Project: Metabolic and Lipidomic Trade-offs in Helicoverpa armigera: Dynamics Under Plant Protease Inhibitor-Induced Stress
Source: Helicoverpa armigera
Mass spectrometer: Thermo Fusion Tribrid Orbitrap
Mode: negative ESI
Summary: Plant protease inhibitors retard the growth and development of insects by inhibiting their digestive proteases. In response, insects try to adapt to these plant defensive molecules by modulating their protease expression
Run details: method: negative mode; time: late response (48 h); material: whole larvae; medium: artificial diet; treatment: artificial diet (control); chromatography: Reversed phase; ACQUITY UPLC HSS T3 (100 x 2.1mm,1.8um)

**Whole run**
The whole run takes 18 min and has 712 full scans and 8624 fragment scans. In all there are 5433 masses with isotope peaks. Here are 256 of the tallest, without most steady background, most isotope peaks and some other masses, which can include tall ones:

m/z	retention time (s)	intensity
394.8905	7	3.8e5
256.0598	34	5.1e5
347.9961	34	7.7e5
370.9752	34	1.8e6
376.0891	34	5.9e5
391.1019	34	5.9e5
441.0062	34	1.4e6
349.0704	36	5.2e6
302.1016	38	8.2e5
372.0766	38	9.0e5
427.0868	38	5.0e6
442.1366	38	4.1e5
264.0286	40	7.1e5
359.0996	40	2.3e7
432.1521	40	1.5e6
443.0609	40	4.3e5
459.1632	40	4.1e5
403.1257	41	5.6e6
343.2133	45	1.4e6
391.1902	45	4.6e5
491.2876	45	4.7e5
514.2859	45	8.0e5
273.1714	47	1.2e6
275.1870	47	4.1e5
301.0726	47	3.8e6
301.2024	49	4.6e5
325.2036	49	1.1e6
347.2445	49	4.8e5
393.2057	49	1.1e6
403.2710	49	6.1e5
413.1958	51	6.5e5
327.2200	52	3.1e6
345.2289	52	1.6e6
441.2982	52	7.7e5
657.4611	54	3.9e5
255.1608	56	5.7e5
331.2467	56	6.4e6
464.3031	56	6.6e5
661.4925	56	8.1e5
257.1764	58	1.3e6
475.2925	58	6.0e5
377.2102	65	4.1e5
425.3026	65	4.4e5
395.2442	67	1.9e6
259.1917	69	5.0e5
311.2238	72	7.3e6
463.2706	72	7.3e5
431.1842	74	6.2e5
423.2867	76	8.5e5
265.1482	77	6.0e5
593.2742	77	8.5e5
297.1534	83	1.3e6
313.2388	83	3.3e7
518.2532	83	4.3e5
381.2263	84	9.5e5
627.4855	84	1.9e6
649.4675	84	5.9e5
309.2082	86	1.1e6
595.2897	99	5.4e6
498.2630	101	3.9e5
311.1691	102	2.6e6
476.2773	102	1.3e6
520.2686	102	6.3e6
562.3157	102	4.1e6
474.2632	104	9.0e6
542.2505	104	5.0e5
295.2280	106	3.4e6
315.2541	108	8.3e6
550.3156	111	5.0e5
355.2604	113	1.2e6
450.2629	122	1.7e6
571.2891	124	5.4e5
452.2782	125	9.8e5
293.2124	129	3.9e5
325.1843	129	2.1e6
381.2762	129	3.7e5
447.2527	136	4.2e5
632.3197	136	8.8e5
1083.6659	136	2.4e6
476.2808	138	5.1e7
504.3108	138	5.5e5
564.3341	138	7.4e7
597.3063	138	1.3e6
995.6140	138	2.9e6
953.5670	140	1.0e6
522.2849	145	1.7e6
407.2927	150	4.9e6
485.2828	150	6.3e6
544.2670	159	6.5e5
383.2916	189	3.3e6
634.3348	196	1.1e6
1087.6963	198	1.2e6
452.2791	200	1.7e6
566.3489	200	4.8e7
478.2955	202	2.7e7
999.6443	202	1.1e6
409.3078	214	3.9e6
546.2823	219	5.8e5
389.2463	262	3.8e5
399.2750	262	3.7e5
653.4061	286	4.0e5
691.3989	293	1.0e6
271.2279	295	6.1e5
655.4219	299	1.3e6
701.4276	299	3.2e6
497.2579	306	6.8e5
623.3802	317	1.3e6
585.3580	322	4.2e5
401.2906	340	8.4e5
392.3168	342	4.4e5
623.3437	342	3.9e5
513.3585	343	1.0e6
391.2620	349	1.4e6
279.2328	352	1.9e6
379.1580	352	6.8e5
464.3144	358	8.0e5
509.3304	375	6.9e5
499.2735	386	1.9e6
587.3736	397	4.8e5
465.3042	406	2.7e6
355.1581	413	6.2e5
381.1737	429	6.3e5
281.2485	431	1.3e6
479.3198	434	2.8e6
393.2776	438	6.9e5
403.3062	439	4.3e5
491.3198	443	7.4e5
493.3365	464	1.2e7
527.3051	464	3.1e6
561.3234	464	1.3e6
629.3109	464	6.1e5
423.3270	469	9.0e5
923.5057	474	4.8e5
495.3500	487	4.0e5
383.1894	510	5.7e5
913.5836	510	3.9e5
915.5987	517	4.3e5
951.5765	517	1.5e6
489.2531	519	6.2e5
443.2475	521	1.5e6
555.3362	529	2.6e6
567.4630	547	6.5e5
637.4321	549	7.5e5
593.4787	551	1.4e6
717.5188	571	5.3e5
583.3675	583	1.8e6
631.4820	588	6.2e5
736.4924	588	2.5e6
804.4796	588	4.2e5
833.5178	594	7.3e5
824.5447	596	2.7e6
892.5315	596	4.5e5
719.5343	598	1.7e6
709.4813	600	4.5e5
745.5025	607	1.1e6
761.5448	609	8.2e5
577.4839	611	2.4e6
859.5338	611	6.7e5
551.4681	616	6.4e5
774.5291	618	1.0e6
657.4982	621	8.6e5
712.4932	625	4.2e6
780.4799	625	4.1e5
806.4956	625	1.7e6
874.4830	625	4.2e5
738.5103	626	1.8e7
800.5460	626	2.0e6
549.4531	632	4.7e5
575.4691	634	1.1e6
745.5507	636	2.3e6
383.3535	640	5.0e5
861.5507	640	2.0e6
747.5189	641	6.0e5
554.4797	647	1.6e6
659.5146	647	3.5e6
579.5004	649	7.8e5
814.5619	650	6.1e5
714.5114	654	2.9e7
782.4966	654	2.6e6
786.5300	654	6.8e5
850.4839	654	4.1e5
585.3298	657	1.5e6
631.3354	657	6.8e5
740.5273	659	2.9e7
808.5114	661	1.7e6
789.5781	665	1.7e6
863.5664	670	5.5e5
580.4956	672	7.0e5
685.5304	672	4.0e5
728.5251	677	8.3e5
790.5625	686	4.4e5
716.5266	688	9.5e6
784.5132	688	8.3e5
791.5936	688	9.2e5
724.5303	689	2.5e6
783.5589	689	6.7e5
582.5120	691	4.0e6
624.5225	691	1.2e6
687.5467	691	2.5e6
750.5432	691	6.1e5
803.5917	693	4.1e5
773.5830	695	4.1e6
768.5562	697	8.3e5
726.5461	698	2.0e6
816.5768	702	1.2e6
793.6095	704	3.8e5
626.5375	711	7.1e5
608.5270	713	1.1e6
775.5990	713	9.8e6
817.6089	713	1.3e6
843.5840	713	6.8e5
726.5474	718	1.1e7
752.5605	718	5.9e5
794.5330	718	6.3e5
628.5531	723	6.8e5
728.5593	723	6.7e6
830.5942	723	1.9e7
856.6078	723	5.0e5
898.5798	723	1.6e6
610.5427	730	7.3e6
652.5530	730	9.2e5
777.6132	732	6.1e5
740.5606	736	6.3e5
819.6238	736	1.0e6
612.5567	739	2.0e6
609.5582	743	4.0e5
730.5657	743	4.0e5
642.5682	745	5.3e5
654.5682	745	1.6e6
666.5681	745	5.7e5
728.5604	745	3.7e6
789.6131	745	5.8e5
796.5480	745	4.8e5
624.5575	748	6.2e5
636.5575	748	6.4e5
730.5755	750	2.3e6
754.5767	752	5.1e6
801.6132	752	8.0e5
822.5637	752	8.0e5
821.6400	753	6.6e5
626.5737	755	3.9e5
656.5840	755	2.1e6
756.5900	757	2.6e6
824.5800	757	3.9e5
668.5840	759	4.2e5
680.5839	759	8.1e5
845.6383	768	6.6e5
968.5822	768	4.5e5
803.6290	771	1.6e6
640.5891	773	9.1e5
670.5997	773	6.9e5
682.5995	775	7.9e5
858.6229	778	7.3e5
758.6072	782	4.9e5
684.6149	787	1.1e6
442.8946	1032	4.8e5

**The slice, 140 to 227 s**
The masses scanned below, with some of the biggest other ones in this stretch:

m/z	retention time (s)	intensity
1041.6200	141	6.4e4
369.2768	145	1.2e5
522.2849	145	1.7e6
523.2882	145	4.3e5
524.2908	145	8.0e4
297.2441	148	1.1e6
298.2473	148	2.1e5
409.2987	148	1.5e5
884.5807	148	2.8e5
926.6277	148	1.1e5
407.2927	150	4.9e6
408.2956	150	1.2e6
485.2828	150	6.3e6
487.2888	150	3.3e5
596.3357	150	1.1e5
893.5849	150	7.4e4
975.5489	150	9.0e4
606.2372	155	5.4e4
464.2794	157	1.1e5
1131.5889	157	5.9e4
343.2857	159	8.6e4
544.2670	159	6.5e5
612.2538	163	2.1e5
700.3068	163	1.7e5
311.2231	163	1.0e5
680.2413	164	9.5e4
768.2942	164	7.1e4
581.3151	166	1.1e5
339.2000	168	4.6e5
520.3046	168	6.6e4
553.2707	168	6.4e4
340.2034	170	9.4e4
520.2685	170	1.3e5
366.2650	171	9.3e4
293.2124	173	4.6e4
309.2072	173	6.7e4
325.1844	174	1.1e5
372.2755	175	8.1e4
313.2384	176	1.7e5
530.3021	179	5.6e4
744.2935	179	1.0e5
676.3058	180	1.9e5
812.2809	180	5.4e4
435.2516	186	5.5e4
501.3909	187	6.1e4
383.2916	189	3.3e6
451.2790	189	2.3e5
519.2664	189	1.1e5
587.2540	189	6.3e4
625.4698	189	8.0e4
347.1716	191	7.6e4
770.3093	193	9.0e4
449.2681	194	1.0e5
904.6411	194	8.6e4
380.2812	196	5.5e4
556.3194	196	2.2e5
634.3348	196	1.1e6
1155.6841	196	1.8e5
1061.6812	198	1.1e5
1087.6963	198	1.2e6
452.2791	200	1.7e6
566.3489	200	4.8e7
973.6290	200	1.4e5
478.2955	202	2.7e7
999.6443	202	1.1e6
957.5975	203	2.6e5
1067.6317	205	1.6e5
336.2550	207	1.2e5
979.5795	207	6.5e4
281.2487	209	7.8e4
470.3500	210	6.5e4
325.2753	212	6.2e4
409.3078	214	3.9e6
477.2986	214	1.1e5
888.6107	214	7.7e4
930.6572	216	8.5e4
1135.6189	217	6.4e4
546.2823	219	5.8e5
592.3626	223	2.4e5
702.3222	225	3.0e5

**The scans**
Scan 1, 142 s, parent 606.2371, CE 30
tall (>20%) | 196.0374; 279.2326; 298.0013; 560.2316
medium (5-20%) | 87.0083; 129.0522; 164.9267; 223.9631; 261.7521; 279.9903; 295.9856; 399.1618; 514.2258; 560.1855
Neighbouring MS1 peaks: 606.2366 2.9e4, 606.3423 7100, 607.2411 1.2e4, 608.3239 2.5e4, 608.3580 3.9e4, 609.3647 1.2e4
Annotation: Neutral losses: CH2O2 to 560.2316.

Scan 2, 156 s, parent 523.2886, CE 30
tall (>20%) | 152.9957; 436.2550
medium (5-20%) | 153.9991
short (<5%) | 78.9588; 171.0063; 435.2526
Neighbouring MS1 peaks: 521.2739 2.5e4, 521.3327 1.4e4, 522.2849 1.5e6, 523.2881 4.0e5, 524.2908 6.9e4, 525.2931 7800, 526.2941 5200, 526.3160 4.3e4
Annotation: The ion is C24H45NO9P-. Class: Glycerophospholipids. What was isolated is the M+1 isotope of that ion.

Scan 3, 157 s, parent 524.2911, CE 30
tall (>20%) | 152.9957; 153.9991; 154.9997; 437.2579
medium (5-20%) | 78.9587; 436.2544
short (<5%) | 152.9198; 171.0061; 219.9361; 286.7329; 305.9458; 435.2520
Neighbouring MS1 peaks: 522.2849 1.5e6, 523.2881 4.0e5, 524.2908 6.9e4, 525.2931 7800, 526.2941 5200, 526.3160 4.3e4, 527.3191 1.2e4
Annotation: The ion is C24H45NO9P-. Class: Glycerophospholipids. What was isolated is the M+2 isotope of that ion.

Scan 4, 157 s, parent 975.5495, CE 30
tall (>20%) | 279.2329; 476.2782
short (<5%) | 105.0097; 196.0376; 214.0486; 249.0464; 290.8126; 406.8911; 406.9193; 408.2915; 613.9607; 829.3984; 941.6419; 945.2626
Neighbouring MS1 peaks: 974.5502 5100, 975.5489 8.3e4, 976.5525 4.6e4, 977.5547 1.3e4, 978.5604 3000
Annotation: Best ion formula, uncertain: C46H86N2NaO14P2-. Another ion of the same compound would help confirm this.
Assigned peaks:
m/z 279.2329 C18H31O2-

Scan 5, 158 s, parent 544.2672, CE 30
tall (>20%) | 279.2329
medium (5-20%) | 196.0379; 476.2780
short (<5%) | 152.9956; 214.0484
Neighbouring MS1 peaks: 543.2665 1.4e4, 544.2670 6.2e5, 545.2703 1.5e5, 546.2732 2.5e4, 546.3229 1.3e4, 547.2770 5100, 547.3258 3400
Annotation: Probably LPE 18:2, C23H44NO7P, as [M-H+HCOONa]-. Another ion of the same compound would help confirm this.
Assigned peaks:
m/z 279.2329 C18H31O2-

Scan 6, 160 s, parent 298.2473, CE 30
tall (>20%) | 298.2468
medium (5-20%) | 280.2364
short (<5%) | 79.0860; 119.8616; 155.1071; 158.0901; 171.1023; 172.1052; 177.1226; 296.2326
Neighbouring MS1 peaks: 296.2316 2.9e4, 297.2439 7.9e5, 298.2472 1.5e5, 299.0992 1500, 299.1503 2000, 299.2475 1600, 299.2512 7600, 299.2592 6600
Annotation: The ion is C18H33O3-. What was isolated is the M+1 isotope of that ion.

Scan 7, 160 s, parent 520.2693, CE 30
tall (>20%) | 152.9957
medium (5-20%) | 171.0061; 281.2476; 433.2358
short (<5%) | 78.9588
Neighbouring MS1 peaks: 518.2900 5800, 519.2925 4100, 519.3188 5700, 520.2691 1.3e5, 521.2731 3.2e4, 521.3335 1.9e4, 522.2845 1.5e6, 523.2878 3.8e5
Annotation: A weak lead: LPS 18:2, C24H44NO9P, [M-H]-.
Assigned peaks:
m/z 78.9588 O3P-
m/z 152.9957 C3H6O5P-
m/z 171.0061 C3H8O6P-
m/z 281.2476 C18H33O2-
m/z 433.2358 C21H38O7P- loss of C3H5NO2

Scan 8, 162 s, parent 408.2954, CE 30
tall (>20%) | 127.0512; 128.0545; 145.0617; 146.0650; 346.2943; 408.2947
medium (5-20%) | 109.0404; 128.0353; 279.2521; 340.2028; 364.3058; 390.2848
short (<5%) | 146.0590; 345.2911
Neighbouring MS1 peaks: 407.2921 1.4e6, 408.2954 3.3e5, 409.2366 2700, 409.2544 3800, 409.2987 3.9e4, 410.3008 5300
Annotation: Probably FA 18:2 amide of glutamine, C23H40N2O4, as [M-H]-. What was isolated is the M+1 isotope of that ion.

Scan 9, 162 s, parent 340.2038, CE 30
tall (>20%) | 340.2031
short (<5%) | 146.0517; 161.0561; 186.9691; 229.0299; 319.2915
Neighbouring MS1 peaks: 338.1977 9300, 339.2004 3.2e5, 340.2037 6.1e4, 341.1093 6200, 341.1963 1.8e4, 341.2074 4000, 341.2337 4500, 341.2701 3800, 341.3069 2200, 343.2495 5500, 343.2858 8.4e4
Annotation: Best ion formula, uncertain: C19H31O3S-. What was isolated is the M+1 isotope of that ion.

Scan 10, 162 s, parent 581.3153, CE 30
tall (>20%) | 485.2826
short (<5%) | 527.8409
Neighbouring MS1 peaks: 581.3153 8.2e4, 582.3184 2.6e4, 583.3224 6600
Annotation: No annotation.

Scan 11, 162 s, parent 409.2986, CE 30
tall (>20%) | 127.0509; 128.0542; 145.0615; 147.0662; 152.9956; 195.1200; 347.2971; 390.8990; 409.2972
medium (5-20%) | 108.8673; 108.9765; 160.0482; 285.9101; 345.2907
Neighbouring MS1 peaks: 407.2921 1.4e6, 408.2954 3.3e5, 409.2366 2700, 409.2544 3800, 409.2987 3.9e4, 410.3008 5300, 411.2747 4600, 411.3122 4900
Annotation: Best ion formula, uncertain: C23H39N2O4-. What was isolated is the M+2 isotope of that ion.

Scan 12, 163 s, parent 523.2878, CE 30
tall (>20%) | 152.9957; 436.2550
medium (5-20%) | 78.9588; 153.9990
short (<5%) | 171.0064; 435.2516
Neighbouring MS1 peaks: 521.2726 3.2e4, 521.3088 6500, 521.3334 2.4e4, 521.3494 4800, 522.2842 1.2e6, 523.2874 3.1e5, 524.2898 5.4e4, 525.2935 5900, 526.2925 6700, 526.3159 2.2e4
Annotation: The ion is C24H45NO9P-. What was isolated is the M+1 isotope of that ion.

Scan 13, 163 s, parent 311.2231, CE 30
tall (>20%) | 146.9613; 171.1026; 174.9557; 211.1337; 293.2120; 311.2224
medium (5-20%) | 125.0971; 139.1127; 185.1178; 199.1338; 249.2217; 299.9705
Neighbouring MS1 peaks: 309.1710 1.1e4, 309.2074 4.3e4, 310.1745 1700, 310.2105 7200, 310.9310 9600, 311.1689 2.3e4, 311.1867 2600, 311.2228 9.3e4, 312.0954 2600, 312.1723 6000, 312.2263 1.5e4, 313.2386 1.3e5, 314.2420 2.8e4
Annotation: Best ion formula, uncertain: C18H31O4-. May be an in-source fragment.
Assigned peaks:
m/z 125.0971 C8H13O-
m/z 139.1127 C9H15O-
m/z 171.1026 C9H15O3-
m/z 185.1178 C10H17O3-
m/z 199.1338 C11H19O3-
m/z 211.1337 C12H19O3-
m/z 249.2217 C17H29O- loss of CH2O3
m/z 293.2120 C18H29O3- loss of H2O
m/z 311.2224 C18H31O4- (precursor)

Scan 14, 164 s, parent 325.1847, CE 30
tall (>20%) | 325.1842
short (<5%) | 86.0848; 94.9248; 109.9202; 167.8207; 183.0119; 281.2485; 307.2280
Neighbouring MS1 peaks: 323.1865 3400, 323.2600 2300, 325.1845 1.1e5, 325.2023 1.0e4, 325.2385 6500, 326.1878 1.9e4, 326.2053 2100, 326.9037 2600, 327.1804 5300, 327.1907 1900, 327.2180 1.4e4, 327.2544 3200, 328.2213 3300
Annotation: The ion is C18H29O3S-. This scan alone may not settle the call.

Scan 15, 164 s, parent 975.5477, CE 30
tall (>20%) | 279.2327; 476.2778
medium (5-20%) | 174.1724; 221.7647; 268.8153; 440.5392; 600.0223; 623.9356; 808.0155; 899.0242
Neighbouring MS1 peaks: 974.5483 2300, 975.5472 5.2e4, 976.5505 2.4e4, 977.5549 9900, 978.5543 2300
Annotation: Best ion formula, uncertain: C46H86N2NaO14P2-. Another ion of the same compound would help confirm this.
Assigned peaks:
m/z 279.2327 C18H31O2-

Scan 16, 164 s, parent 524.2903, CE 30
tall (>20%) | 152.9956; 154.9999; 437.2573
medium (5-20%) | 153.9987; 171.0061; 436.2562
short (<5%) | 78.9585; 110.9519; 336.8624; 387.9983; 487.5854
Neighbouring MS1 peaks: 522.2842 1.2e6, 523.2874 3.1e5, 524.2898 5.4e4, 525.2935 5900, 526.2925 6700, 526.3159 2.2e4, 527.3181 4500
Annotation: The ion is C24H45NO9P-. What was isolated is the M+2 isotope of that ion.

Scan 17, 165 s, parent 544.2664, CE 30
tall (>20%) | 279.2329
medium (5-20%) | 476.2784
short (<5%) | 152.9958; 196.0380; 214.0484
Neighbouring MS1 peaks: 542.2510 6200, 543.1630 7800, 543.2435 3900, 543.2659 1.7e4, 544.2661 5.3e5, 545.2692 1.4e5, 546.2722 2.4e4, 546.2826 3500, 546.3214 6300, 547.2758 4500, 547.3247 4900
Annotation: Probably LPE 18:2, C23H44NO7P, as [M-H+HCOONa]-. Another ion of the same compound would help confirm this.
Assigned peaks:
m/z 279.2329 C18H31O2-

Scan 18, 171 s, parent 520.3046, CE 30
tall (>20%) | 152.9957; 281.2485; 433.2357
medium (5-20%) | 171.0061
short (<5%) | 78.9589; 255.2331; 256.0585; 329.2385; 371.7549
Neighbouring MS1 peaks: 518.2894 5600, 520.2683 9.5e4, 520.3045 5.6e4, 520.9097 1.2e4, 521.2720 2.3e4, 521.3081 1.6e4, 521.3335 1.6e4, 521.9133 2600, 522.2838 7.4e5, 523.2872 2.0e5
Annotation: Likely formula C25H48NO8P ([M-H]-, ion C25H47NO8P-). Class: Glycerophospholipids. The spectrum may be mixed.
Assigned peaks:
m/z 152.9957 C3H6O5P-
m/z 171.0061 C3H8O6P-
m/z 281.2485 C18H33O2-
m/z 433.2357 C21H38O7P- loss of C4H9NO

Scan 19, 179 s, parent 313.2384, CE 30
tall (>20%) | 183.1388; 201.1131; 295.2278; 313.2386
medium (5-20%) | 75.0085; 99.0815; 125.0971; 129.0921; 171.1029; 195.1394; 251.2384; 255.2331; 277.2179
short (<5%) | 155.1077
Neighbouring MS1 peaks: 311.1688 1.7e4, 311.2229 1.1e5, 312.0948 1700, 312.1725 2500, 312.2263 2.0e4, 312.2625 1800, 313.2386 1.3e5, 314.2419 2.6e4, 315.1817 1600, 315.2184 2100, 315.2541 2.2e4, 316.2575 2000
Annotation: Likely formula C18H34O4 ([M-H]-, ion C18H33O4-). Class: Fatty Acyls.
Assigned peaks:
m/z 75.0085 C2H3O3-
m/z 99.0815 C6H11O-
m/z 125.0971 C8H13O-
m/z 129.0921 C7H13O2-
m/z 155.1077 C9H15O2-
m/z 171.1029 C9H15O3-
m/z 183.1388 C11H19O2-
m/z 195.1394 C12H19O2-
m/z 201.1131 C10H17O4-
m/z 251.2384 C17H31O- loss of CH2O3
m/z 255.2331 C16H31O2- loss of C2H2O2
m/z 277.2179 C18H29O2- loss of 2 H2O
m/z 295.2278 C18H31O3- loss of H2O
m/z 313.2386 C18H33O4- (precursor)

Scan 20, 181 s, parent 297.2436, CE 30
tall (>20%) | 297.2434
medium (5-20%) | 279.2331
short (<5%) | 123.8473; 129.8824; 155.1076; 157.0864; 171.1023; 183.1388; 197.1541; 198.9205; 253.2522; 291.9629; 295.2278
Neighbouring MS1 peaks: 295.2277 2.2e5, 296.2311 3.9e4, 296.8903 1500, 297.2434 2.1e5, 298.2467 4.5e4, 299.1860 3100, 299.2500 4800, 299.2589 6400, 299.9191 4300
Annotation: The ion is C18H33O3-. Class: Fatty Acyls.
Assigned peaks:
m/z 155.1076 C9H15O2-
m/z 157.0864 C8H13O3-
m/z 171.1023 C9H15O3-
m/z 183.1388 C11H19O2-
m/z 197.1541 C12H21O2-
m/z 253.2522 C17H33O- loss of CO2
m/z 279.2331 C18H31O2- loss of H2O
m/z 297.2434 C18H33O3- (precursor)

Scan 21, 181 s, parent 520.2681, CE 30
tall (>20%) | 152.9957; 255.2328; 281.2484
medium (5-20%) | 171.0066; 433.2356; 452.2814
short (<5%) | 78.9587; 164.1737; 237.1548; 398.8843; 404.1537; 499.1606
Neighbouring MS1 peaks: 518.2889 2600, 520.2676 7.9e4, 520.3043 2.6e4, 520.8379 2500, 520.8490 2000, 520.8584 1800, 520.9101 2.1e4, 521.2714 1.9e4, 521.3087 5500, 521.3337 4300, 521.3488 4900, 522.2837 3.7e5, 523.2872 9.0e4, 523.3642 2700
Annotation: A weak lead: LPS 18:2, C24H44NO9P, [M-H]-.
Assigned peaks:
m/z 78.9587 O3P-
m/z 152.9957 C3H6O5P-
m/z 171.0066 C3H8O6P-
m/z 255.2328 C16H31O2-
m/z 281.2484 C18H33O2-
m/z 433.2356 C21H38O7P- loss of C3H5NO2

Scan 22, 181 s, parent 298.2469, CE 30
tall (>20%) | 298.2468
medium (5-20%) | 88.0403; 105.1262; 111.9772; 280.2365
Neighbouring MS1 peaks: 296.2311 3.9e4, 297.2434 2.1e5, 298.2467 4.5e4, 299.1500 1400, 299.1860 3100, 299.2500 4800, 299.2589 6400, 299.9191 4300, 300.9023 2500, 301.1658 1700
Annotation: The ion is C18H33O3-. What was isolated is the M+1 isotope of that ion.

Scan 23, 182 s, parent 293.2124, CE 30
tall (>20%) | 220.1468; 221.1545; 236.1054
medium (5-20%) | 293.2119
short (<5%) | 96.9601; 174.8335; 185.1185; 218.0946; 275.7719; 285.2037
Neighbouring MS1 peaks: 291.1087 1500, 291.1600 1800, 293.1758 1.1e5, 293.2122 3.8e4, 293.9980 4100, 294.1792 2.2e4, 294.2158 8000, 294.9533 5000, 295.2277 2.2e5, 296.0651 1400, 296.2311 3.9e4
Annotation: Likely formula C18H30O3 ([M-H]-, ion C18H29O3-).
Assigned peaks:
m/z 220.1468 C14H20O2-•
m/z 221.1545 C14H21O2- loss of C4H8O
m/z 293.2119 C18H29O3- (precursor)

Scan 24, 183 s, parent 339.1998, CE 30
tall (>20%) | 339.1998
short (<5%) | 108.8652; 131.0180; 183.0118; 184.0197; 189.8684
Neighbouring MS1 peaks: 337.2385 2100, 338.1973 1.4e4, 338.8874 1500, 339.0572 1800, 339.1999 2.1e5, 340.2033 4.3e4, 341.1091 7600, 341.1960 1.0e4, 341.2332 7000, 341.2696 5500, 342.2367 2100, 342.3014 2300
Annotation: Likely formula C19H32O3S ([M-H]-, ion C19H31O3S-). This scan alone may not settle the call.
Assigned peaks:
m/z 131.0180 C5H7O2S-
m/z 183.0118 C8H7O3S-
m/z 184.0197 C8H8O3S-•
m/z 339.1998 C19H31O3S- (precursor)
Ranked candidates for C19H32O3S [M-H]-:
4-tridecylbenzenesulfonic acid, CCCCCCCCCCCCCc1ccc(S(=O)(=O)O)cc1, p=0.39
4-tridecan-3-ylbenzenesulfonic acid, CCCCCCCCCCC(CC)c1ccc(S(=O)(=O)O)cc1, p=0.04
4-(5-methyldodecan-3-yl)benzenesulfonic acid, CCCCCCCC(C)CC(CC)c1ccc(S(=O)(=O)O)cc1, p=0.03
something else, p=0.54

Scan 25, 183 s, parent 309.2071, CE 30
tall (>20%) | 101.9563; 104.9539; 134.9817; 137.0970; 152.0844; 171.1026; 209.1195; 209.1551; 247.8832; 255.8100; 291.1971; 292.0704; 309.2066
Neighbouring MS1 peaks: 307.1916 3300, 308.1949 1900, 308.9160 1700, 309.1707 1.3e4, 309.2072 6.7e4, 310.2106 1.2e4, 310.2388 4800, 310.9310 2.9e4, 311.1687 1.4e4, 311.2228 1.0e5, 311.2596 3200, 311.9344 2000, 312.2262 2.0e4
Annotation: The ion is C18H29O4-.
Assigned peaks:
m/z 137.0970 C9H13O-
m/z 152.0844 C9H12O2-•
m/z 171.1026 C9H15O3-
m/z 209.1195 C12H17O3-
m/z 209.1551 C13H21O2-
m/z 291.1971 C18H27O3- loss of H2O
m/z 309.2066 C18H29O4- (precursor)

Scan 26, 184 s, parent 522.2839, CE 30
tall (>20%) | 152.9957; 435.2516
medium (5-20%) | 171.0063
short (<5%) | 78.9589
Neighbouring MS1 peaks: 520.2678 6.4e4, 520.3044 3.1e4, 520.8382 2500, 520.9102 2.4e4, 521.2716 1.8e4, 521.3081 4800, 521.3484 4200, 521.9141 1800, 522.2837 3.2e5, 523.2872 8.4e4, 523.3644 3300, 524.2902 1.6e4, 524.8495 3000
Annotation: The ion is C24H45NO9P-. Class: Glycerophospholipids.
Assigned peaks:
m/z 78.9589 O3P-
m/z 152.9957 C3H6O5P-
m/z 171.0063 C3H8O6P-
m/z 435.2516 C21H40O7P- loss of C3H5NO2

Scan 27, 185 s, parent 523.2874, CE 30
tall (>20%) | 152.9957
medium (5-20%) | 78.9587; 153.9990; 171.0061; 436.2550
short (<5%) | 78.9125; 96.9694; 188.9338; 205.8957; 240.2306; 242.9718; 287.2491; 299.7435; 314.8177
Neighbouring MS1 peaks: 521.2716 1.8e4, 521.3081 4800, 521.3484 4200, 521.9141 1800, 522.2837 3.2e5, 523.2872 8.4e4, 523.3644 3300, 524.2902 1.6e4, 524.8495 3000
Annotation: The ion is C24H45NO9P-. Class: Glycerophospholipids. What was isolated is the M+1 isotope of that ion.

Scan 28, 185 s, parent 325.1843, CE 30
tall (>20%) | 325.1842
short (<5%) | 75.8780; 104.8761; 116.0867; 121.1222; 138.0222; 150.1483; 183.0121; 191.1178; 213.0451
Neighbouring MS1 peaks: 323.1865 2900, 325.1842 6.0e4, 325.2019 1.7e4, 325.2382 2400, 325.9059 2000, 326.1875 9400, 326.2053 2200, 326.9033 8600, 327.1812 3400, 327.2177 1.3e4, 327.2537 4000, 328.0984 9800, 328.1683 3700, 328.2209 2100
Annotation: Best ion formula, uncertain: C18H29O3S-. This scan alone may not settle the call.

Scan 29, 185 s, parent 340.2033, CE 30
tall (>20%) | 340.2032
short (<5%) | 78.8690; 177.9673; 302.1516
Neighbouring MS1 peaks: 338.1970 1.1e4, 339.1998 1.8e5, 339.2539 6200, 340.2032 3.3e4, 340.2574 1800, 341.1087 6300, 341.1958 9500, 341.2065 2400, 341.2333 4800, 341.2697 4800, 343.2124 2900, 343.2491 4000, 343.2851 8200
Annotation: Best ion formula, uncertain: C19H31O3S-. What was isolated is the M+1 isotope of that ion.

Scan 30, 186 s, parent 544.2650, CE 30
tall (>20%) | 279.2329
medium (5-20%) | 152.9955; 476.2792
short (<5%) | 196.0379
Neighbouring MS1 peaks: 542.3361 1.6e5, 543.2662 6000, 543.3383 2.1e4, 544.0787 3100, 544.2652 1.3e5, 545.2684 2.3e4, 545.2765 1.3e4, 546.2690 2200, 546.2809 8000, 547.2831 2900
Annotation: A weak lead: LPE 18:2, C23H44NO7P, [M-H+HCOONa]-. Another ion of the same compound would help confirm this.
Assigned peaks:
m/z 279.2329 C18H31O2-
m/z 476.2792 C23H43NO7P- loss of CHNaO2

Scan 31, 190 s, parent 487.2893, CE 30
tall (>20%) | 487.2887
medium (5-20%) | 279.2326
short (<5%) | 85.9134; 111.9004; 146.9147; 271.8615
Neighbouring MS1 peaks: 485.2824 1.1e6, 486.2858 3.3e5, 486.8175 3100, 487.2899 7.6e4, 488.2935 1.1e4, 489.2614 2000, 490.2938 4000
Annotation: Best ion formula, uncertain: C25H43O9-. This scan alone may not settle the call.
Assigned peaks:
m/z 279.2326 C18H31O2-
m/z 487.2887 C25H43O9- (precursor)

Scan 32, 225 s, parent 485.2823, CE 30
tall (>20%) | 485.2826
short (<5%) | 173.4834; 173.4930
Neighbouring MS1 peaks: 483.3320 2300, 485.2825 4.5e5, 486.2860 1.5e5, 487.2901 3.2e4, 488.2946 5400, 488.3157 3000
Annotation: Best ion formula, uncertain: C36H37O-. May be an in-source fragment.

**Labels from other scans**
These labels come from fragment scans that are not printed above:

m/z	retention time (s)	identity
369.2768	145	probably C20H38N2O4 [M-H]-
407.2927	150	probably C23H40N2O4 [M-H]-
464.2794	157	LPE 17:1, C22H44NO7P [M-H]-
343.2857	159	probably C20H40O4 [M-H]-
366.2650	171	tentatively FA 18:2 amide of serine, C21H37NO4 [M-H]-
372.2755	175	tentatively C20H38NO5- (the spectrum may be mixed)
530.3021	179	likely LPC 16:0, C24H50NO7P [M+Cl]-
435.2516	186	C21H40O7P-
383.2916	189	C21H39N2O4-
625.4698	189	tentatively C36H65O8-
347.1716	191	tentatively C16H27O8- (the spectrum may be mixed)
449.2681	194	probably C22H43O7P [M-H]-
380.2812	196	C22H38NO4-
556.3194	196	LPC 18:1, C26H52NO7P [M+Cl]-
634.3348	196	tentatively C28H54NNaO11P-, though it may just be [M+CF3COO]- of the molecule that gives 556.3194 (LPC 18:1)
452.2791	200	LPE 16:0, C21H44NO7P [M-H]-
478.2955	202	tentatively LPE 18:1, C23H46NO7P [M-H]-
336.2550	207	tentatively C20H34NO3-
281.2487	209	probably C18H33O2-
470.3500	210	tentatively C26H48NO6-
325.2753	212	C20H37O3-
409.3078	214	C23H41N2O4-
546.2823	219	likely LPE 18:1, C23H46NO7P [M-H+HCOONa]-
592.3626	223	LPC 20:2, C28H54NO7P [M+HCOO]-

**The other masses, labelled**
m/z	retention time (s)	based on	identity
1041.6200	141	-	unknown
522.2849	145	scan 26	C24H45NO9P-
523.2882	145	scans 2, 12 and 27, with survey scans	probably an isotope peak of 522.2849
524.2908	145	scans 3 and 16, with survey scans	probably an isotope peak of 522.2849
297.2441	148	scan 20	C18H33O3-
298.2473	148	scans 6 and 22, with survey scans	probably an isotope peak of 297.2441
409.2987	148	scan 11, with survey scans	probably an isotope peak of 407.2927
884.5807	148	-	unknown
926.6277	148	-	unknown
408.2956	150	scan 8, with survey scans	probably an isotope peak of 407.2927
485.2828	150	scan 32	tentatively C36H37O-
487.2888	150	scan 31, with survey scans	probably an isotope peak of 485.2828, and not the ion that its scan alone suggests
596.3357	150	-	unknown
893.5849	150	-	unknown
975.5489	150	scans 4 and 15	tentatively C46H86N2NaO14P2-
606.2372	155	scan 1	unknown
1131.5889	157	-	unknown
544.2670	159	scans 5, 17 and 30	likely LPE 18:2, C23H44NO7P [M-H+HCOONa]-
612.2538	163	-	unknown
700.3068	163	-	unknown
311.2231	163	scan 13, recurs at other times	tentatively C18H31O4- (perhaps background, or a peak's tail)
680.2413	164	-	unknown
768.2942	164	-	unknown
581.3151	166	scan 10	unknown
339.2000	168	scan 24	probably C19H32O3S [M-H]-
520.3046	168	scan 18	probably C25H48NO8P [M-H]- (the spectrum may be mixed)
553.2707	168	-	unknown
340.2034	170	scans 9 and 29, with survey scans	probably an isotope peak of 339.2000
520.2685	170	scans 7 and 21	tentatively LPS 18:2, C24H44NO9P [M-H]-
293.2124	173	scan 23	probably C18H30O3 [M-H]-
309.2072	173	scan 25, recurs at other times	C18H29O4- (perhaps background, or a peak's tail)
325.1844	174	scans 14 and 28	probably C18H29O3S-
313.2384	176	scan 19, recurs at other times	probably C18H34O4 [M-H]- (perhaps background, or a peak's tail)
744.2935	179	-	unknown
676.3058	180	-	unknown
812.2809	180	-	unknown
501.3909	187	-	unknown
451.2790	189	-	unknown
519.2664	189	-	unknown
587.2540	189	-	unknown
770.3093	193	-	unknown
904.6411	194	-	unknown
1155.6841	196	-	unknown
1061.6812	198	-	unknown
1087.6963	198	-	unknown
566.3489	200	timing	probably [M+HCOO]- of the molecule that gives 556.3194 (LPC 18:1)
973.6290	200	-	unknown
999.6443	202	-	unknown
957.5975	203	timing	probably [2M-H]- of the molecule that gives 478.2955 (tentatively LPE 18:1)
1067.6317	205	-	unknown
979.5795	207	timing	probably [2M+Na-2H]- of the molecule that gives 478.2955 (tentatively LPE 18:1)
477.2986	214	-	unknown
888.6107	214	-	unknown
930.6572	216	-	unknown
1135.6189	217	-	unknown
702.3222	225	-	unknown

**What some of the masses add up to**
- At 196 s, 2 masses probably come from one molecule, LPC 18:1 (C26H52NO7P): 556.3194 [M+Cl]- and 566.3489 [M+HCOO]-.
- At 202 s, 3 masses probably come from one molecule, tentatively LPE 18:1 (C23H46NO7P): 478.2955 [M-H]-, 957.5975 [2M-H]- and 979.5795 [2M+Na-2H]-.